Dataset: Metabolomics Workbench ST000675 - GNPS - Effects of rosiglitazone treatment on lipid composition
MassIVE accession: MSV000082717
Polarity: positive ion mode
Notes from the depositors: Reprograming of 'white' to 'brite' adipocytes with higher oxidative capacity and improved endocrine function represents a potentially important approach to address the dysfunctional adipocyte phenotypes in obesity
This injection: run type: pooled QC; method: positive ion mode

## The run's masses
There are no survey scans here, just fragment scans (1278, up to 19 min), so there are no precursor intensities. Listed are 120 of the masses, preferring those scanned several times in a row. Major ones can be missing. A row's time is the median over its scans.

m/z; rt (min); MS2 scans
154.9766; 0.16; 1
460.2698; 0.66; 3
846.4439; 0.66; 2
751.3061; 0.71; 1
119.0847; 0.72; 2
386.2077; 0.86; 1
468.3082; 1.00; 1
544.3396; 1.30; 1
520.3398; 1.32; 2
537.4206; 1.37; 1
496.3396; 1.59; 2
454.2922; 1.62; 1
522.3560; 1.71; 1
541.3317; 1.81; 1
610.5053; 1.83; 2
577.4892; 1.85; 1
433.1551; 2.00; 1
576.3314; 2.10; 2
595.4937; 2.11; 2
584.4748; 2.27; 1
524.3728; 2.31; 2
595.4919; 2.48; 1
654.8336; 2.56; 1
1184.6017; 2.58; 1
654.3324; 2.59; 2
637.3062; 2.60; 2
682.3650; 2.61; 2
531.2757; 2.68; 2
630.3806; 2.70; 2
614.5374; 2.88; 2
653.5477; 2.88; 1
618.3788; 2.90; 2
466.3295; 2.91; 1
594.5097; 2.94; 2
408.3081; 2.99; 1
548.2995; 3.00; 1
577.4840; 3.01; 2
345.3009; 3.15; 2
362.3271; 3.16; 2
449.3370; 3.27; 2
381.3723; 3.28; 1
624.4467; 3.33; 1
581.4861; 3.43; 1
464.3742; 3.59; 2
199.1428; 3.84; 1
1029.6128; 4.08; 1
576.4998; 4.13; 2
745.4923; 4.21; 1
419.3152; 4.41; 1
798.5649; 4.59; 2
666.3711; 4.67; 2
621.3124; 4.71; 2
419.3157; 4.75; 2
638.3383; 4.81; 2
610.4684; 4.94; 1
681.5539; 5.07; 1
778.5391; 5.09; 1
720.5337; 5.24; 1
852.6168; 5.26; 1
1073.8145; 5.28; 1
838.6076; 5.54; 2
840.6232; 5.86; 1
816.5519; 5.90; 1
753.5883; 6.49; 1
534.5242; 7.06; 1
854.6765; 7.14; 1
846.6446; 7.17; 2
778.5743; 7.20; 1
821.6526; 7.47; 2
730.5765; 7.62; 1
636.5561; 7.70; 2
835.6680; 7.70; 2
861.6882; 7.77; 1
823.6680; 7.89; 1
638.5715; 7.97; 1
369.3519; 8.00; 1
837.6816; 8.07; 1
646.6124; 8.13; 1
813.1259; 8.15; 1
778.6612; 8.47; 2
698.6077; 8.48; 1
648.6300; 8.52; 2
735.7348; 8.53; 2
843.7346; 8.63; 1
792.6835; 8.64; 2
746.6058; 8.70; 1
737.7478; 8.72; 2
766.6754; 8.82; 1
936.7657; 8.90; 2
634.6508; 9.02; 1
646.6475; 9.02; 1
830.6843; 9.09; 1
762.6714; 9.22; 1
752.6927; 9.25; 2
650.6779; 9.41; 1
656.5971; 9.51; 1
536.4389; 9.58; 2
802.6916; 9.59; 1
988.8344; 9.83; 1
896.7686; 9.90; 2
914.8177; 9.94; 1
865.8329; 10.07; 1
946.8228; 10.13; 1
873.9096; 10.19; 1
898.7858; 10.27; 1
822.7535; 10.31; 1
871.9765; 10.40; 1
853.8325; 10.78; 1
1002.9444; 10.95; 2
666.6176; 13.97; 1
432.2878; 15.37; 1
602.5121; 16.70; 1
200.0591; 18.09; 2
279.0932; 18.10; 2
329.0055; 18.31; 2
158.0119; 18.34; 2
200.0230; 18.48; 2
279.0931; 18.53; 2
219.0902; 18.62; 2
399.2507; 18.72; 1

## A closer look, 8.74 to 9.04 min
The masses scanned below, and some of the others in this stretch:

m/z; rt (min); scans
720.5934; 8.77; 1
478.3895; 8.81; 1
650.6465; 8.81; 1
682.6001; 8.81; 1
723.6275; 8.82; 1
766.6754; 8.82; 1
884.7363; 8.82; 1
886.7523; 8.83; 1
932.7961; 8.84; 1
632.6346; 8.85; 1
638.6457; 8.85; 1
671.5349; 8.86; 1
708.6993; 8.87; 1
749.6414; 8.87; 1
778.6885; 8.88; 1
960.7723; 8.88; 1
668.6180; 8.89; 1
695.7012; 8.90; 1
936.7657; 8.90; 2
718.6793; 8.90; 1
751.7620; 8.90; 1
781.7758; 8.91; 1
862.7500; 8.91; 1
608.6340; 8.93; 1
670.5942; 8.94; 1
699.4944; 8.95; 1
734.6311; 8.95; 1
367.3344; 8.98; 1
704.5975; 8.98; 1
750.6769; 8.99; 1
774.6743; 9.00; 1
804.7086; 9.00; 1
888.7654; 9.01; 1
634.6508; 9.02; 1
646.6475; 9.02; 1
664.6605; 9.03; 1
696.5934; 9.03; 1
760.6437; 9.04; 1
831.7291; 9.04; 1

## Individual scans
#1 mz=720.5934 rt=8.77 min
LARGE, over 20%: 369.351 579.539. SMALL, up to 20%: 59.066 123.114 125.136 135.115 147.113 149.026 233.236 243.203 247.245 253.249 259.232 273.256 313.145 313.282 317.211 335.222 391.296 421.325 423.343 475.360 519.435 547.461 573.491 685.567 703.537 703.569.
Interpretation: The ion is C47H78NO4+. Estimated probability 0.99. Likely class: Steroids and steroid derivatives.
Fragment ions:
313.145: C19H21O4+
335.222: C20H31O4+
369.351: C27H45+
703.569: C47H75O4+ loss of NH3

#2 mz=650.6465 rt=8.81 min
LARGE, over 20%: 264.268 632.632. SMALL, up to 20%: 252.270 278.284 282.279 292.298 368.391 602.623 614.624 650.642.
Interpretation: Lipid: Cer 18:1;O2/24:0 (C42H83NO3, [M+H]+). Double-bond positions are not determined.
Fragment ions:
264.268: C18H34N+
282.279: C18H36NO+
614.624: C42H80NO+ loss of 2 H2O
632.632: C42H82NO2+ loss of H2O
650.642: precursor

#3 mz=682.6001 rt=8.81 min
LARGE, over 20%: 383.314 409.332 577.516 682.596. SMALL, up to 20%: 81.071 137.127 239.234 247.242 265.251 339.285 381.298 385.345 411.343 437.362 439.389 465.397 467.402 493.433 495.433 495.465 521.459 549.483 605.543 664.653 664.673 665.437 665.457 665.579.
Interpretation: Lipid: TG 38:1 (C41H76O6, [M+NH4]+). Sum composition; the individual chains are not resolved.
Fragment ions:
247.242: C18H31+
265.251: C18H33O+
381.298: C23H41O4+
383.314: C23H43O4+
409.332: C25H45O4+
437.362: C27H49O4+
465.397: C29H53O4+
577.516: C37H69O4+
682.596: precursor

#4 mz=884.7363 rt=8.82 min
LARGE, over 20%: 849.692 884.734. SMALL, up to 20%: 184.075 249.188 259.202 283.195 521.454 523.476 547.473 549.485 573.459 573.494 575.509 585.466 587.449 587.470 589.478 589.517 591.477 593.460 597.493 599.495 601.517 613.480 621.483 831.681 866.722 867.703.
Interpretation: The ion is C55H98NO7+. This scan alone may not settle the call. Estimated probability 0.93.
Fragment ions:
184.075: C12H10NO+
521.454: C33H61O4+
547.473: C35H63O4+
549.485: C35H65O4+
587.470: C37H63O5+
589.517: C38H69O4+
597.493: C39H65O4+
599.495: C38H65NO4+•
601.517: C39H69O4+
613.480: C39H65O5+
831.681: C55H91O5+ loss of 2 H2O + NH3
849.692: C55H93O6+ loss of H2O + NH3
866.722: C55H96NO6+ loss of H2O
867.703: C55H95O7+ loss of NH3
884.734: precursor

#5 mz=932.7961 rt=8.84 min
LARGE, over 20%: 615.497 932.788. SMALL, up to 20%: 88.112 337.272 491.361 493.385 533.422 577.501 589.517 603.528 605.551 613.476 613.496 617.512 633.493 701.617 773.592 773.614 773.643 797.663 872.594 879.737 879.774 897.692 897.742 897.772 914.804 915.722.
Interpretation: Ion formula probably C57H106NO8+.

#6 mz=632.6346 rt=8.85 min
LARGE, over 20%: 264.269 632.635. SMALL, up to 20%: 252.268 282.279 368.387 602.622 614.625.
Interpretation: Appears at about the same time as scan 2, and together they fit one molecule, C42H83NO3, as [M+H]+ there and [M+H-H2O]+ here. The ion is then C42H82NO2+.
Fragment ions:
252.268: C17H34N+
264.269: C18H34N+
282.279: C18H36NO+
602.622: C41H80NO+ loss of CH2O
614.625: C42H80NO+ loss of H2O
632.635: precursor

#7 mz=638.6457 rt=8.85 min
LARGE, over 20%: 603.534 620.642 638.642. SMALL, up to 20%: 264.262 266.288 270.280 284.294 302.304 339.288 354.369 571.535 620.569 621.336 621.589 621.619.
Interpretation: The ion is C41H84NO3+. This scan alone may not settle the call.

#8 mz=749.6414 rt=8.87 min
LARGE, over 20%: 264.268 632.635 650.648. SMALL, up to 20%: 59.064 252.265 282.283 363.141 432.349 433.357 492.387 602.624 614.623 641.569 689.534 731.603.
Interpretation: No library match. Ranked ion formulas (unconfirmed): C45H85N2O6+ 0.11.

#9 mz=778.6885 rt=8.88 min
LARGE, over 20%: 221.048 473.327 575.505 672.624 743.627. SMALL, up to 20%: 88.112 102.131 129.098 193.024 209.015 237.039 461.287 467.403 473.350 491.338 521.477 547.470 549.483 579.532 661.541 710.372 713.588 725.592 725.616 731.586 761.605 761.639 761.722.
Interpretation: The ion is C48H92NO6+. This scan alone may not settle the call.

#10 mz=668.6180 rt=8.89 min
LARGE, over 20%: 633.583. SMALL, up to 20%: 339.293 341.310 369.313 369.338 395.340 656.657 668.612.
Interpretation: Likely formula C41H78O5 ([M+NH4]+, ion C41H82NO5+). Estimated probability 0.99. Likely class: Glycerolipids.
Fragment ions:
339.293: C24H37N+•
369.338: C23H45O3+
633.583: C41H77O4+ loss of H2O + NH3
668.612: precursor

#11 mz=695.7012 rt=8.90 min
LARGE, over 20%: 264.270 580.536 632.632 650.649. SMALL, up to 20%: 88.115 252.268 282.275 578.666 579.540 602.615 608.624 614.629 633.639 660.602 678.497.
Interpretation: Ion formula probably C44H91N2O3+. Estimated probability 0.69.
Fragment ions:
264.270: C18H34N+
614.629: C42H80NO+
632.632: C42H82NO2+
650.649: C42H84NO3+ loss of C2H7N

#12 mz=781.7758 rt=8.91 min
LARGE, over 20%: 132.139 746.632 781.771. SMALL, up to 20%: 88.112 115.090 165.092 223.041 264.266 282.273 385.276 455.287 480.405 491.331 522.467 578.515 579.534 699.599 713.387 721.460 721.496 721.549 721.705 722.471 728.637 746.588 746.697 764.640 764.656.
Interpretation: A weak lead: Cer 49:1;O3, C49H97NO4, [M+NH4]+. Estimated probability 0.56.
Fragment ions:
132.139: C7H18NO+
165.092: C10H13O2+
781.771: precursor

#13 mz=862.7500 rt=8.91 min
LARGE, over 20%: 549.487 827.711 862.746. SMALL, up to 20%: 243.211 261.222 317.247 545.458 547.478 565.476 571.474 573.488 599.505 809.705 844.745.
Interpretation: Likely formula C53H96O7 ([M+NH4]+, ion C53H100NO7+). Estimated probability 0.94.
Fragment ions:
261.222: C18H29O+
545.458: C35H61O4+
549.487: C35H65O4+
573.488: C37H65O4+
809.705: C53H93O5+ loss of 2 H2O + NH3
827.711: C53H95O6+ loss of H2O + NH3
862.746: precursor

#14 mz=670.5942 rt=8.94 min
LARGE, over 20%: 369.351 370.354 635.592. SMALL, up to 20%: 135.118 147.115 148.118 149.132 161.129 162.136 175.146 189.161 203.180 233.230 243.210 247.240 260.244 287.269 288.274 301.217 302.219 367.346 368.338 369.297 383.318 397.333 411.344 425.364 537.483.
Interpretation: Ion formula probably C40H80NO6+. This scan alone may not settle the call.

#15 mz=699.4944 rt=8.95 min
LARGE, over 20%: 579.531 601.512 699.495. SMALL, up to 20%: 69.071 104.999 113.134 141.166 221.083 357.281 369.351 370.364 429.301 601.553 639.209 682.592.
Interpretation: Probably PA 34:0, C37H73O8P, as [M+Na]+. This scan alone may not settle the call. Estimated probability 0.77.
Fragment ions:
357.281: C24H37O2+
429.301: C20H46O7P+
579.531: C35H72NaO4+
699.495: precursor

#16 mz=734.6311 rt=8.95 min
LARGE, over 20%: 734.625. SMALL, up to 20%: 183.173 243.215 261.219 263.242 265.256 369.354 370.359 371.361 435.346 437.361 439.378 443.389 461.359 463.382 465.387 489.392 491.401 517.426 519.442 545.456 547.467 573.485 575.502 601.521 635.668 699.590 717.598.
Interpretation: Level 3: TG 42:3 | C45H80O6 | [M+NH4]+.
Fragment ions:
435.346: C27H47O4+
437.361: C27H49O4+
439.378: C27H51O4+
463.382: C29H51O4+
489.392: C31H53O4+
517.426: C33H57O4+
519.442: C33H59O4+
545.456: C35H61O4+
573.485: C37H65O4+
575.502: C37H67O4+
601.521: C39H69O4+
699.590: C45H79O5+ loss of H2O + NH3
734.625: precursor

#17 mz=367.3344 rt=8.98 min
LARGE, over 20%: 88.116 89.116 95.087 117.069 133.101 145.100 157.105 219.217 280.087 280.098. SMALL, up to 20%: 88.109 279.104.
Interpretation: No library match. Formula: undetermined. By mass alone: 133.101 C10H13+, 95.087 C7H11+.

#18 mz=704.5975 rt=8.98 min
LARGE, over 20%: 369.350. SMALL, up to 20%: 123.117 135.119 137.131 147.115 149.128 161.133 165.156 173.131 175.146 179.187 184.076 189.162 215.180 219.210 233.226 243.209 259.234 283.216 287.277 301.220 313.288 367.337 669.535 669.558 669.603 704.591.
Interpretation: Probably CE 20:5;O, C47H74O3, as [M+NH4]+. This scan alone may not settle the call. Estimated probability 0.87.
Fragment ions:
161.133: C12H17+
367.337: C27H43+
369.350: C27H45+
669.558: C47H73O2+ loss of H2O + NH3
704.591: precursor

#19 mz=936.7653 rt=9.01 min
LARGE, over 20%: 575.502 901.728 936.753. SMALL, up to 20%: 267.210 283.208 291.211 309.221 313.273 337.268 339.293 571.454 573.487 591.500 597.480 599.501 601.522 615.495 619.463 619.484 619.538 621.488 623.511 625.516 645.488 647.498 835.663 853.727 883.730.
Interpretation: Ion formula probably C59H102NO7+.
Fragment ions:
309.221: C22H29O+
573.487: C37H65O4+
575.502: C37H67O4+
599.501: C39H67O4+
601.522: C39H69O4+
621.488: C41H65O4+
901.728: C59H97O6+ loss of H2O + NH3

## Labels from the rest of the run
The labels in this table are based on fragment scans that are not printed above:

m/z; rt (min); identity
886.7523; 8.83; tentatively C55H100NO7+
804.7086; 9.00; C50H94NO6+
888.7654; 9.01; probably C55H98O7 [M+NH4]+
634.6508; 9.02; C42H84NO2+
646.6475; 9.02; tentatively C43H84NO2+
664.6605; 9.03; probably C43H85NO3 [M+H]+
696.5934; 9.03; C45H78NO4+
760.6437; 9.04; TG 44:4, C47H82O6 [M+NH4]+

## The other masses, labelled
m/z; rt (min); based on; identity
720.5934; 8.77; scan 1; C47H78NO4+
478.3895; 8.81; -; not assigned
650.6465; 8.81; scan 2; Cer 18:1;O2/24:0, C42H83NO3 [M+H]+
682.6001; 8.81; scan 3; TG 38:1, C41H76O6 [M+NH4]+
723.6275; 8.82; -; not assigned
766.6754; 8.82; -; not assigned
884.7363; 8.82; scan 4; probably C55H98NO7+
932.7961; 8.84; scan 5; tentatively C57H106NO8+
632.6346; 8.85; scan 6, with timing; probably [M+H-H2O]+ of the molecule that gives 650.6465 (Cer 18:1;O2/24:0)
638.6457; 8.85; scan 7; probably C41H84NO3+
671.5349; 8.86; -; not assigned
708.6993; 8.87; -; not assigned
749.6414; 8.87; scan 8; not assigned
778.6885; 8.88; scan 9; probably C48H92NO6+
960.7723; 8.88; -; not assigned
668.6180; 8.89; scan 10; probably C41H78O5 [M+NH4]+
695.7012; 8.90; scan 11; tentatively C44H91N2O3+
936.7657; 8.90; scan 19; tentatively C59H102NO7+
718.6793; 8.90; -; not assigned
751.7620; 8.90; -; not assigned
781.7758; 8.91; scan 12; tentatively Cer 49:1;O3, C49H97NO4 [M+NH4]+
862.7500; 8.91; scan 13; probably C53H96O7 [M+NH4]+
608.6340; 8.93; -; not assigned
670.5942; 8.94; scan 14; tentatively C40H80NO6+
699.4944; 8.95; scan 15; likely PA 34:0, C37H73O8P [M+Na]+
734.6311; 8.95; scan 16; TG 42:3, C45H80O6 [M+NH4]+
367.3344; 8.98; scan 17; not assigned
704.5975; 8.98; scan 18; likely CE 20:5;O, C47H74O3 [M+NH4]+
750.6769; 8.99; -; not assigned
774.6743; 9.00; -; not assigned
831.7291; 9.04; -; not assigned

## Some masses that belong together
- At 8.81 min, 2 masses probably come from one molecule, Cer 18:1;O2/24:0 (C42H83NO3): 650.6465 [M+H]+ and 632.6346 [M+H-H2O]+.